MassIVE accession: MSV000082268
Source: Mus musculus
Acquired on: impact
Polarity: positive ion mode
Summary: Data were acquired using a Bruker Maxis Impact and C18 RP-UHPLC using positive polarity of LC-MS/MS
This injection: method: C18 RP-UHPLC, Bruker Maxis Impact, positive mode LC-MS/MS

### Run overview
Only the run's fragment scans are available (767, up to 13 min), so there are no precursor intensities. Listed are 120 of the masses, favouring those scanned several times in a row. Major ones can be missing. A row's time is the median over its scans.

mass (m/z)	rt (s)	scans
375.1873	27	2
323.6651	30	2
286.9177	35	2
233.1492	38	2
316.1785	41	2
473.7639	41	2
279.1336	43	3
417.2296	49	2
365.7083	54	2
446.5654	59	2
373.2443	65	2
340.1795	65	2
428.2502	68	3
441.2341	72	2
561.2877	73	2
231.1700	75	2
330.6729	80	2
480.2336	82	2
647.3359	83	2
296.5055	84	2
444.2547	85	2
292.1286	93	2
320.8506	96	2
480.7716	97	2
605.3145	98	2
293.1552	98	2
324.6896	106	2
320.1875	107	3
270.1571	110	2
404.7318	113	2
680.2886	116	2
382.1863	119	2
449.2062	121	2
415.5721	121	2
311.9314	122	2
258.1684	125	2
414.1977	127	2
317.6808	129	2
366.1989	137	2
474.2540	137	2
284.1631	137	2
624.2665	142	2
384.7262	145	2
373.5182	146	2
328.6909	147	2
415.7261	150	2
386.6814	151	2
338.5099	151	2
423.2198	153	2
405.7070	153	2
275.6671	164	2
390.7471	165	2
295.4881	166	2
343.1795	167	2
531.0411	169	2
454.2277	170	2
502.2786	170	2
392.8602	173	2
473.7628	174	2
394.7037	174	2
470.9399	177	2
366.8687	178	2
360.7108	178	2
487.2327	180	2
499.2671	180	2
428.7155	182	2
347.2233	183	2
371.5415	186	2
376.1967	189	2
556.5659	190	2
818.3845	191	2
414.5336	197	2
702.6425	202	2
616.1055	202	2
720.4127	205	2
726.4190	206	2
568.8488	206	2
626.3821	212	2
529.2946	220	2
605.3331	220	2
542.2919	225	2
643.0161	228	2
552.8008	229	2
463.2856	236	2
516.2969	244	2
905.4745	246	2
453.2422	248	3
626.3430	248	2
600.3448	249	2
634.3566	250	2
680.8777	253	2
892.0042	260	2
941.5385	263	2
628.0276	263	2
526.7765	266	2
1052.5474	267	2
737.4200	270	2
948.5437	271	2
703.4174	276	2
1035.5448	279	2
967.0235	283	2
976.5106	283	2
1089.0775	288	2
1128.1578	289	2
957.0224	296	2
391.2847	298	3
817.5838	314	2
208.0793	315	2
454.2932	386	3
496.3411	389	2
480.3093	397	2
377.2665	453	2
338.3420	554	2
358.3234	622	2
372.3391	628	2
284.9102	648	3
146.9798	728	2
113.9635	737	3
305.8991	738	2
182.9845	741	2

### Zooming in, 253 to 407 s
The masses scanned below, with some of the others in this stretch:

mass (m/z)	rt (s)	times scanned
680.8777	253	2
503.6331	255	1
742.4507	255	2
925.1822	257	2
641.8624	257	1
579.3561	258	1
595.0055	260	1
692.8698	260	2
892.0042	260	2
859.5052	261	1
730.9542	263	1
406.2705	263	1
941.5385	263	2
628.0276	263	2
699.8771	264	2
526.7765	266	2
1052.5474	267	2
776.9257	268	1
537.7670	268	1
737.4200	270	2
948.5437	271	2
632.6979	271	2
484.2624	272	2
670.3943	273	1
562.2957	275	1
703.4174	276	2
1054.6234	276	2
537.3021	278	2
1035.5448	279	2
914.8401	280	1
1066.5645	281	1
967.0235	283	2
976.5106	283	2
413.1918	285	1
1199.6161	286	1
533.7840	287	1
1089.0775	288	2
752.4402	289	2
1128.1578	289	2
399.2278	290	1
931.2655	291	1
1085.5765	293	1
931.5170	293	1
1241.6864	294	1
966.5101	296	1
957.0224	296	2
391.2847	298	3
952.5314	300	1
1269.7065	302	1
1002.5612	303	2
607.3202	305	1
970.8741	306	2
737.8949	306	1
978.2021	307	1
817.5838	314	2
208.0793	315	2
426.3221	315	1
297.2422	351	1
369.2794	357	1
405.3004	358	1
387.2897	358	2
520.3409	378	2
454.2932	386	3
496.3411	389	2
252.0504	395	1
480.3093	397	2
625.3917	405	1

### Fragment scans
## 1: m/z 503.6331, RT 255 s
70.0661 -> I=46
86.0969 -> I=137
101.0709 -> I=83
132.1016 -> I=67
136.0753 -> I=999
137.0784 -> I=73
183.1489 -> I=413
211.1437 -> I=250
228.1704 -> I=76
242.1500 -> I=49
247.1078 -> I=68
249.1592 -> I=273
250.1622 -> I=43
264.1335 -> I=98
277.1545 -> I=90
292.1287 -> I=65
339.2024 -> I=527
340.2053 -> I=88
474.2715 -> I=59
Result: By mass alone: 101.0709 C4H9N2O+, 86.0969 C5H12N+.

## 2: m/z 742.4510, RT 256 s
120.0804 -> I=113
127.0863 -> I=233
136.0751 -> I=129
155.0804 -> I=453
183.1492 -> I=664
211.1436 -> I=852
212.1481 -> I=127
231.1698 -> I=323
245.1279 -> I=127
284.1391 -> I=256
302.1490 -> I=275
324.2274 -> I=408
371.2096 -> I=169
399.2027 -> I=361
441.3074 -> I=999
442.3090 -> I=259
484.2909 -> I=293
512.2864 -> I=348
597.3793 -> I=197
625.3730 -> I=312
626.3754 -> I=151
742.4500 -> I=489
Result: Tentatively CCC(C)C(NC(=O)C(NC(=O)C1CCCN1C(=O)C(Cc1ccccc1)NC(=O)C1CCCN1C(=O)CN)C(C)CC)C(=O)NC(C(=O)O)C(C)C or a related isomer (C38H59N7O8, [M+H]+). Likely class: Polypeptides.
Peak formulas, by exact mass: m/z 127.0863 C6H11N2O+ | m/z 136.0751 C8H10NO+ | m/z 155.0804 C7H11N2O2+ | m/z 183.1492 C10H19N2O+ | m/z 211.1436 C11H19N2O2+ | m/z 231.1698 C11H23N2O3+ | m/z 245.1279 C14H17N2O2+ | m/z 284.1391 C16H18N3O2+ | m/z 302.1490 C16H20N3O3+ | m/z 324.2274 C17H30N3O3+ | m/z 441.3074 C22H41N4O5+ | m/z 512.2864 C27H38N5O5+ | m/z 742.4500 C38H60N7O8+ (precursor)
Chance of each structure for C38H59N7O8 [M+H]+: CCC(C)C(NC(=O)C(NC(=O)C1CCCN1C(=O)C(Cc1ccccc1)NC(=O)C1CCCN1C(=O)CN)C(C)CC)C(=O)NC(C(=O)O)C(C)C (42%) | CCC(C)C(NC(=O)C1CCCN1C(=O)C(Cc1ccccc1)NC(=O)C1CCCN1C(=O)CN)C(=O)NC(CC(C)C)C(=O)NC(C(=O)O)C(C)C (12%) | none of these (46%)

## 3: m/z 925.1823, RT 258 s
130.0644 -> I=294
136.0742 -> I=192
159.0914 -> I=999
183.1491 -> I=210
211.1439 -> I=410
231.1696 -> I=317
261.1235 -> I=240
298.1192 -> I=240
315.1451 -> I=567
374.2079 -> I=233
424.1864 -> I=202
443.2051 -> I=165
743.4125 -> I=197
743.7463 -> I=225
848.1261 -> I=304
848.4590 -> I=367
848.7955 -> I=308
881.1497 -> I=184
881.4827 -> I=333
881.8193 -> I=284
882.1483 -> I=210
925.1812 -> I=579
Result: By mass alone: 159.0914 C10H11N2+, 130.0644 C9H8N+. Possible markers: 159.0914 (tryptophan immonium), 130.0644 (indole methylene).

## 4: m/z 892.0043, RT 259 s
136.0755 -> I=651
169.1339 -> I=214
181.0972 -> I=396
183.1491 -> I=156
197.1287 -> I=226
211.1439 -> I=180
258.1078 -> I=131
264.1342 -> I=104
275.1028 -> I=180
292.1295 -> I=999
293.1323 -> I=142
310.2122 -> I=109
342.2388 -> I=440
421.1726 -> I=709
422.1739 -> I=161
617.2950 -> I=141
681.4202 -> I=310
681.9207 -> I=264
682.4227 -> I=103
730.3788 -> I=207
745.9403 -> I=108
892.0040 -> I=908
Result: By mass alone: 169.1339 C9H17N2O+, 136.0755 C8H10NO+. Possible markers: 136.0755 (tyrosine immonium).

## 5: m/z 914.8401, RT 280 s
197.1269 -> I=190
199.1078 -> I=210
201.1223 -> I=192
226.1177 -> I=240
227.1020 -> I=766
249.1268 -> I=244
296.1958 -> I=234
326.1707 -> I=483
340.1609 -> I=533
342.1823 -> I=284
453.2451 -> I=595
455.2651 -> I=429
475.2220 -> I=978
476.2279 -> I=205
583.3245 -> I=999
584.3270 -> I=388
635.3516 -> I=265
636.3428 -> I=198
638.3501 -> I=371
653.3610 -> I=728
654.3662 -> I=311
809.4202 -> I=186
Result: Unassigned.

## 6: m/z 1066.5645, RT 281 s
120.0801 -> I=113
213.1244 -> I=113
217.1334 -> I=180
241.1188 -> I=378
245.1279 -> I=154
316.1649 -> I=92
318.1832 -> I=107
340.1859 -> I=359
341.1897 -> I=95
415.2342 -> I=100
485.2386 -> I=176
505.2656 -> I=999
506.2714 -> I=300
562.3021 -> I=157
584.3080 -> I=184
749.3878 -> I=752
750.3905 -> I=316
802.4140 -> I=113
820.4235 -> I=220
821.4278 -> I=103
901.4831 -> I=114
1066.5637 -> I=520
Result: Ion formula probably C56H76N9O12+. Likely class: Carboxylic acids and derivatives. This scan alone may not settle the call.
Peak formulas, by exact mass: m/z 217.1334 C13H17N2O+ | m/z 245.1279 C14H17N2O2+ | m/z 316.1649 C17H22N3O3+ | m/z 1066.5637 C56H76N9O12+ (precursor)

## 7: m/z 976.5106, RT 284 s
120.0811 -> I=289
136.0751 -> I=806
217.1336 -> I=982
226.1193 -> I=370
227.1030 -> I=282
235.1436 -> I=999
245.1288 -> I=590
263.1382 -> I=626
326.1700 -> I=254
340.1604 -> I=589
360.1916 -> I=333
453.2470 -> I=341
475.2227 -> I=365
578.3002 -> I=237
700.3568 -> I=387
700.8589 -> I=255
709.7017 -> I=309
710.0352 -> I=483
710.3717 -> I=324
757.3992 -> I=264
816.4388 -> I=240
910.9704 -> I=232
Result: Unassigned.

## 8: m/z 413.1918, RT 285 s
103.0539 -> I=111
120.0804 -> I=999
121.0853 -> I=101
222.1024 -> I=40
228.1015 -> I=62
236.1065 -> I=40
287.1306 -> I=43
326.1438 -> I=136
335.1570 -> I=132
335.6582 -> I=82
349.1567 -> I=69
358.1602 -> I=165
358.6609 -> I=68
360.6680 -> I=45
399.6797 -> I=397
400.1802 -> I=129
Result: By mass alone: 103.0539 C8H7+.

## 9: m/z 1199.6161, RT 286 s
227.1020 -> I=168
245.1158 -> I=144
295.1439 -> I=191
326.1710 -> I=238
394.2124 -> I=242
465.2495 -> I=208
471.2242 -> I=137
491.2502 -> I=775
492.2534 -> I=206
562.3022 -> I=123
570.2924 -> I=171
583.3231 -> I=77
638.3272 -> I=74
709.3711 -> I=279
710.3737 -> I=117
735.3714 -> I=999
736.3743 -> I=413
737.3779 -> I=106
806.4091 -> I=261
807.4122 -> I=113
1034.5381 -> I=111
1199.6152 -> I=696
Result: Ion formula probably C64H83N10O13+.
Peak formulas, by exact mass: m/z 227.1020 C10H15N2O4+ | m/z 245.1158 C15H17O3+ | m/z 295.1439 C18H19N2O2+ | m/z 394.2124 C23H28N3O3+ | m/z 1199.6152 C64H83N10O13+ (precursor)
Chance of each structure for C64H82N10O13 [M+H]+: CC(NC(=O)C(NC(=O)C(Cc1ccccc1)NC(=O)C(N)Cc1ccccc1)C(C)C)C(=O)N1CCCC1C(=O)NC(Cc1ccccc1)C(=O)N1CCCC1C(=O)NC(CCC(=O)O)C(=O)NC(C(=O)NC(Cc1ccccc1)C(=O)O)C(C)C (in silico) (11%) | none of these (89%)

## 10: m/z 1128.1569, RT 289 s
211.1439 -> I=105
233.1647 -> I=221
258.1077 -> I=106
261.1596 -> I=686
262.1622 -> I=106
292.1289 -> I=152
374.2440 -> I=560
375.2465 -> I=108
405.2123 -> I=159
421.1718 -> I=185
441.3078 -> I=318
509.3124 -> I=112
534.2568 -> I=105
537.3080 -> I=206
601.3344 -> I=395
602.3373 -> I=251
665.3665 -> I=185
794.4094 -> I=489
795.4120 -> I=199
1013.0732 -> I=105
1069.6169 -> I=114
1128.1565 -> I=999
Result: No confident match or formula.

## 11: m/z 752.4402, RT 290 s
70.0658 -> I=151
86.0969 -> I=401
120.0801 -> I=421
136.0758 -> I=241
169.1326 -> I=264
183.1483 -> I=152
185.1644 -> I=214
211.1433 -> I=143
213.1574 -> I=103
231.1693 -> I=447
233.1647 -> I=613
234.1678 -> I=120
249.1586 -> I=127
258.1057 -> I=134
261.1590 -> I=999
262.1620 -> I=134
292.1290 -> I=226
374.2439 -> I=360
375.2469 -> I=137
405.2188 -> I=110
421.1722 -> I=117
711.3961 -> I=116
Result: By mass alone: 136.0758 C8H10NO+, 86.0969 C5H12N+, 70.0658 C4H8N+. Possible markers: 136.0758 (tyrosine immonium), 86.0969 (leucine or isoleucine immonium), 70.0658 (proline immonium).

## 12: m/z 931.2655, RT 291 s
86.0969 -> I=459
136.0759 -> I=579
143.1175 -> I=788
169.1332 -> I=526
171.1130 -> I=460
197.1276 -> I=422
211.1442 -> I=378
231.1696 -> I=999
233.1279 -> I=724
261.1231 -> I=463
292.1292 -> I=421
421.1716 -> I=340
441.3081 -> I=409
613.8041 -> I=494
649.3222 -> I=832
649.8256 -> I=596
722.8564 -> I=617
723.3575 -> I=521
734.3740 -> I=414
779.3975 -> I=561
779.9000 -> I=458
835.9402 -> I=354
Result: By mass alone: 136.0759 C8H10NO+, 86.0969 C5H12N+. Possible markers: 136.0759 (tyrosine immonium), 86.0969 (leucine or isoleucine immonium).

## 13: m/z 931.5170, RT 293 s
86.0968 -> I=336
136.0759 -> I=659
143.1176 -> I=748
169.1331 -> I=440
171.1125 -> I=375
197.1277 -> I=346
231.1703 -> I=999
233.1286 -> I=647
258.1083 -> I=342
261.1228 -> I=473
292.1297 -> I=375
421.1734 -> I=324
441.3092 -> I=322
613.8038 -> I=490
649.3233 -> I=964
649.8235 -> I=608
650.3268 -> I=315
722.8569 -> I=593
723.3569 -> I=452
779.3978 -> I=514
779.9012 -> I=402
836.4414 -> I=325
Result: By mass alone: 136.0759 C8H10NO+, 86.0968 C5H12N+. Possible markers: 136.0759 (tyrosine immonium), 86.0968 (leucine or isoleucine immonium).

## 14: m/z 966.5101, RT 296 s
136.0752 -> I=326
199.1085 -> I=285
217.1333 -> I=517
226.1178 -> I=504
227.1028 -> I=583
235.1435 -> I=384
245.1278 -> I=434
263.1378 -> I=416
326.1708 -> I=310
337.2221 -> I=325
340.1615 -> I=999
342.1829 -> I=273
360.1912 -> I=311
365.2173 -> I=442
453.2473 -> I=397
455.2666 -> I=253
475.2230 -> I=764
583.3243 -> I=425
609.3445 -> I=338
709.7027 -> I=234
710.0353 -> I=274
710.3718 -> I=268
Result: No confident match or formula.

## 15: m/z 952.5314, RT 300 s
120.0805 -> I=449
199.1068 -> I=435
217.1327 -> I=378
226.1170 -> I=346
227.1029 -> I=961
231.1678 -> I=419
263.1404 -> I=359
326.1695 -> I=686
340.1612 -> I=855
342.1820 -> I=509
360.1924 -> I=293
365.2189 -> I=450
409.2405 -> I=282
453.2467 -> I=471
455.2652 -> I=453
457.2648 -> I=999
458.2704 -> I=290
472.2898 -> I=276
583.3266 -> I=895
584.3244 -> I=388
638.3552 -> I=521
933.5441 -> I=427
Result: No confident match or formula.

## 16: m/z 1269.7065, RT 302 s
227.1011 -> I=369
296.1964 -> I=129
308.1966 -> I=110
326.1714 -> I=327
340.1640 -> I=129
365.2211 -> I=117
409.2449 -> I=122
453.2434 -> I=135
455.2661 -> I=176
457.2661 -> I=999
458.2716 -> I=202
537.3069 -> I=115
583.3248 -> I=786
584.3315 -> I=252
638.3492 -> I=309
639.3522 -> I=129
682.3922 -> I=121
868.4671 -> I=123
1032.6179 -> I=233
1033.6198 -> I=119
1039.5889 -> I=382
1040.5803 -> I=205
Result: No confident match or formula.

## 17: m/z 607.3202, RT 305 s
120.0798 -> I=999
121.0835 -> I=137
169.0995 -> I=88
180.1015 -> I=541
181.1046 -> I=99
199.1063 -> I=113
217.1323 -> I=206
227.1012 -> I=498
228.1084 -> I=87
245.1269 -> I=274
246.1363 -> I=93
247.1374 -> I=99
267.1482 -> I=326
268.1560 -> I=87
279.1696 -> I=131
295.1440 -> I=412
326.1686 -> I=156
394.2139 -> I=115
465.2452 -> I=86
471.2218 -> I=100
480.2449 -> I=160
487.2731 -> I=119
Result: No annotation.

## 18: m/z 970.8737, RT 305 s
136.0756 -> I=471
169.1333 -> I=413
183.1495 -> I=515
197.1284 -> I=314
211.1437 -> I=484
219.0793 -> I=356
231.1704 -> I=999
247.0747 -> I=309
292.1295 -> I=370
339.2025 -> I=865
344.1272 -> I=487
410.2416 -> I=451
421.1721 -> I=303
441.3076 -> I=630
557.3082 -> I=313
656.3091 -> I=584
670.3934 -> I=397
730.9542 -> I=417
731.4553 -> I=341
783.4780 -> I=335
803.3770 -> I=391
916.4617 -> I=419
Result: By mass alone: 136.0756 C8H10NO+. Possible markers: 136.0756 (tyrosine immonium).

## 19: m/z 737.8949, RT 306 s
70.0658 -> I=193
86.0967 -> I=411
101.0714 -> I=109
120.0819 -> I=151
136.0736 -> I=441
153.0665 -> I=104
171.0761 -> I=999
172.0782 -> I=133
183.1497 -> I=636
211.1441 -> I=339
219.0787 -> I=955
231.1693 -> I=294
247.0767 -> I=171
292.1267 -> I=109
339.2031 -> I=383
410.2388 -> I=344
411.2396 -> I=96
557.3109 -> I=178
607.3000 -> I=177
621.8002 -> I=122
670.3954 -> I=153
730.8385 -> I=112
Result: By mass alone: 171.0761 C7H11N2O3+, 101.0714 C4H9N2O+, 86.0967 C5H12N+, 70.0658 C4H8N+. Possible markers: 86.0967 (leucine or isoleucine immonium), 70.0658 (proline immonium).

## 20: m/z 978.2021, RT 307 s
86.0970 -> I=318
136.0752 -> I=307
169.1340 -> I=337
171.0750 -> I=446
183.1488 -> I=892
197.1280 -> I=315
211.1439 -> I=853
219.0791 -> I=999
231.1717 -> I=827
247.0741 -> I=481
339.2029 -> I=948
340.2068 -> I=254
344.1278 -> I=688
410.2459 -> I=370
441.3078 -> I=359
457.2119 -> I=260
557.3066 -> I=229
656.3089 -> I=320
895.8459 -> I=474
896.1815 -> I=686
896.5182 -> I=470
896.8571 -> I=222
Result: By mass alone: 169.1340 C9H17N2O+, 86.0970 C5H12N+. Possible markers: 86.0970 (leucine or isoleucine immonium).

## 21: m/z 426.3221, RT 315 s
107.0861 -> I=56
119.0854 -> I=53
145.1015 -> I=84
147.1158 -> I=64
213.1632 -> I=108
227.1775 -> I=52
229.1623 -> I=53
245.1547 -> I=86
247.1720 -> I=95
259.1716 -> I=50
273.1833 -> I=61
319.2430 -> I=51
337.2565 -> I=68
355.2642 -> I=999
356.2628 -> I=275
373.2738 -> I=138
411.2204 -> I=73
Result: Likely cholic acid, CC(CCC(=O)O)C1CCC2C3C(O)CC4CC(O)CCC4(C)C3CC(O)C12C or a close isomer (C24H40O5, [M+NH4]+). Likely class: Steroids and steroid derivatives. This scan alone may not settle the call.
Peak formulas, by exact mass: m/z 107.0861 C8H11+ | m/z 119.0854 C9H11+ | m/z 145.1015 C11H13+ | m/z 147.1158 C11H15+ | m/z 213.1632 C16H21+ | m/z 355.2642 C24H35O2+ | m/z 373.2738 C24H37O3+ (2 H2O + NH3 lost)
Chance of each structure for C24H40O5 [M+NH4]+: cholic acid, CC(CCC(=O)O)C1CCC2C3C(O)CC4CC(O)CCC4(C)C3CC(O)C12C (33%) | Muricholic acid, CC(CCC(=O)O)C1CCC2C3C(O)C(O)C4CC(O)CCC4(C)C3CCC12C (14%) | 1,3,12-Trihydroxycholan-24-oic acid, CC(CCC(=O)O)C1CCC2C3CCC4CC(O)CC(O)C4(C)C3CC(O)C12C (4%) | avicholic acid, CC(CCC(=O)O)C1C(O)CC2C3C(O)CC4CC(O)CCC4(C)C3CCC21C (4%) | 6a,12a-Dihydroxylithocholic acid, CC(CCC(=O)O)C1CCC2C3CC(O)C4CC(O)CCC4(C)C3CC(O)C12C (3%) | none of these (42%)

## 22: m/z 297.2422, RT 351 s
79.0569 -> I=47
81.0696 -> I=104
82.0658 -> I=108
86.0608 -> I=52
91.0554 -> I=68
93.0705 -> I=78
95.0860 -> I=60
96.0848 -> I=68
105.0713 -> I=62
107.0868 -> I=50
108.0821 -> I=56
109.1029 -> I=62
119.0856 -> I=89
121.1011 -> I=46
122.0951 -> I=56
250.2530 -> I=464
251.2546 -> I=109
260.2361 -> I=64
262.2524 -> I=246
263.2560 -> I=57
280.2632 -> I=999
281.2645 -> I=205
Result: Ion formula probably C18H33O3+. The call may need more than this one scan. Some main peaks are unassigned, so the spectrum may be mixed.

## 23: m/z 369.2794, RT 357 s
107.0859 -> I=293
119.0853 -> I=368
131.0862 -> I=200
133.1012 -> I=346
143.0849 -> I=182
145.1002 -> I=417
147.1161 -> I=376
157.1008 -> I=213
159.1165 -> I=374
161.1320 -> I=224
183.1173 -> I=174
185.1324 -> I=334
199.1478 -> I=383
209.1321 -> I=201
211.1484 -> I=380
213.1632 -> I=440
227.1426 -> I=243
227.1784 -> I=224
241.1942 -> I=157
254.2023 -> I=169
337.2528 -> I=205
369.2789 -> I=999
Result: Likely formula C25H40O4 ([M+H-2H2O]+, ion C25H37O2+).
Peak formulas, by exact mass: m/z 107.0859 C8H11+ | m/z 119.0853 C9H11+ | m/z 131.0862 C10H11+ | m/z 133.1012 C10H13+ | m/z 143.0849 C11H11+ | m/z 145.1002 C11H13+ | m/z 147.1161 C11H15+ | m/z 157.1008 C12H13+ | m/z 159.1165 C12H15+ | m/z 161.1320 C12H17+ | m/z 183.1173 C14H15+ | m/z 185.1324 C14H17+ | m/z 199.1478 C15H19+ | m/z 209.1321 C16H17+ | m/z 211.1484 C16H19+ | m/z 213.1632 C16H21+ | m/z 227.1426 C16H19O+ | m/z 227.1784 C17H23+ | m/z 241.1942 C18H25+ | m/z 254.2023 C19H26+• | m/z 337.2528 C24H33O+ (CH4O lost) | m/z 369.2789 C25H37O2+ (precursor)

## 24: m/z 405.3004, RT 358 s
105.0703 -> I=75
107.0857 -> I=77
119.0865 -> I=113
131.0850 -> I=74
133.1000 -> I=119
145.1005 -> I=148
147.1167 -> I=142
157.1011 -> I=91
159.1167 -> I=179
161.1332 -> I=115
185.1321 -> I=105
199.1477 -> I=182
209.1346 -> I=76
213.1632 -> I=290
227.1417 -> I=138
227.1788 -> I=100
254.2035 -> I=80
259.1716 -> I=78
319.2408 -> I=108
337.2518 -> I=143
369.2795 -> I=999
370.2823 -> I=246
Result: Comes out with scan 23, and together they fit one molecule, C25H40O4, as [M+H-2H2O]+ there and [M+H]+ here. From this scan alone: Likely Cholic Acid, Methyl Ester, COC(=O)CCC(C)C1CCC2C3C(O)CC4CC(O)CCC4(C)C3CC(O)C12C or a close isomer (C25H42O5, [M+H-H2O]+). Likely class: Steroids and steroid derivatives.
Peak formulas, by exact mass: m/z 105.0703 C8H9+ | m/z 107.0857 C8H11+ | m/z 131.0850 C10H11+ | m/z 133.1000 C10H13+ | m/z 145.1005 C11H13+ | m/z 147.1167 C11H15+ | m/z 157.1011 C12H13+ | m/z 159.1167 C12H15+ | m/z 161.1332 C12H17+ | m/z 185.1321 C14H17+ | m/z 199.1477 C15H19+ | m/z 213.1632 C16H21+ | m/z 227.1788 C17H23+ | m/z 319.2408 C24H31+ | m/z 337.2518 C24H33O+ | m/z 369.2795 C25H37O2+ (2 H2O lost)

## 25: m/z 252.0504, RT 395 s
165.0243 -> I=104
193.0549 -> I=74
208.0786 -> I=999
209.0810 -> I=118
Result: Ranked ion formulas (unconfirmed): C12H14NOS2+ 0.41.

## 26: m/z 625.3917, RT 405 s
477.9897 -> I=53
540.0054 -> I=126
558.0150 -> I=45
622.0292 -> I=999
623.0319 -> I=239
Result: Composition C32H58NaO10+; not identified further. Another ion of the same compound would help confirm this. Some main peaks are unassigned, so the spectrum may be mixed.

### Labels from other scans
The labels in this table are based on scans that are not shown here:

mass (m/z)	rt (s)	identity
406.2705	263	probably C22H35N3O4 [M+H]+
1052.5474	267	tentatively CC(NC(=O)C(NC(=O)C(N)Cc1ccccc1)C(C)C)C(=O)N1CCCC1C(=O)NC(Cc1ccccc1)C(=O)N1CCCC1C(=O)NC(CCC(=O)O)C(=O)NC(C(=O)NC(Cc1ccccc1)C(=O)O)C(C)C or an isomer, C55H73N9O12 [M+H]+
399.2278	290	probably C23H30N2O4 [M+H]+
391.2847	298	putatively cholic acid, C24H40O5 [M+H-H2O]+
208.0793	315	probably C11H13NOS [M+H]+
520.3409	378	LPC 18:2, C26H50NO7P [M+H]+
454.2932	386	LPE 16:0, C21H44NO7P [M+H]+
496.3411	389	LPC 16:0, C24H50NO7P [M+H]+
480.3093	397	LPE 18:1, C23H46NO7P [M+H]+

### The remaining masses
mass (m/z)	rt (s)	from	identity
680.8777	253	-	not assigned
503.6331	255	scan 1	not assigned
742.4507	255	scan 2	tentatively CCC(C)C(NC(=O)C(NC(=O)C1CCCN1C(=O)C(Cc1ccccc1)NC(=O)C1CCCN1C(=O)CN)C(C)CC)C(=O)NC(C(=O)O)C(C)C or an isomer, C38H59N7O8 [M+H]+
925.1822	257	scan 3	not assigned
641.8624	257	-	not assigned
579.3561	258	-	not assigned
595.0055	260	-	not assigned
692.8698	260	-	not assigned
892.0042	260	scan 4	not assigned
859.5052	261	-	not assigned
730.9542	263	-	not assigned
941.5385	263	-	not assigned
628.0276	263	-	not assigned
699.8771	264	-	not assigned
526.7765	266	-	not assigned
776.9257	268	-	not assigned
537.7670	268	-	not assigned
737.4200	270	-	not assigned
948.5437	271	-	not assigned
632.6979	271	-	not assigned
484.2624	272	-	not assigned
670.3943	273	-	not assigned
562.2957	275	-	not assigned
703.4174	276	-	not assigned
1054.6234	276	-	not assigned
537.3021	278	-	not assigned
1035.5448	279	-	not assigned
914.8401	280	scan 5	not assigned
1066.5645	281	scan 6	tentatively C56H76N9O12+
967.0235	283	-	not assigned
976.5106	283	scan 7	not assigned
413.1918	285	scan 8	not assigned
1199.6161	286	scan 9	tentatively C64H83N10O13+
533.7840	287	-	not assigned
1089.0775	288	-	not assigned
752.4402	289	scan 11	not assigned
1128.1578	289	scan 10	not assigned
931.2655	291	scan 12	not assigned
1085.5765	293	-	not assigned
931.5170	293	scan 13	not assigned
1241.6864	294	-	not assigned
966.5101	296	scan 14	not assigned
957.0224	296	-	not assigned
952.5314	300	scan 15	not assigned
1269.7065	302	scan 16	not assigned
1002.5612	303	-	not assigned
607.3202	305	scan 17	not assigned
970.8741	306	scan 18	not assigned
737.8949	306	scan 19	not assigned
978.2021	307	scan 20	not assigned
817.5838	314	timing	probably [2M+H]+ of the molecule that gives 426.3221 (likely cholic acid or an isomer)
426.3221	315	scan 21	likely cholic acid or an isomer, C24H40O5 [M+NH4]+
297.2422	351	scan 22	tentatively C18H33O3+ (the spectrum may be mixed)
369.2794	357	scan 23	probably C25H40O4 [M+H-2H2O]+
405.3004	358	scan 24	likely Cholic Acid, Methyl Ester or an isomer, C25H42O5 [M+H-H2O]+
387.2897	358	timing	probably [M+H-2H2O]+ of the molecule that gives 405.3004 (likely Cholic Acid, Methyl Ester or an isomer)
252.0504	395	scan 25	not assigned
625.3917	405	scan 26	probably C32H58NaO10+ (the spectrum may be mixed)

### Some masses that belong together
- At 315 s, 2 masses probably come from one molecule, likely cholic acid or an isomer (C24H40O5): 426.3221 [M+NH4]+ and 817.5838 [2M+H]+.
- At 358 s, 2 masses probably come from one molecule, likely Cholic Acid, Methyl Ester or an isomer (C25H42O5): 405.3004 [M+H-H2O]+ and 387.2897 [M+H-2H2O]+.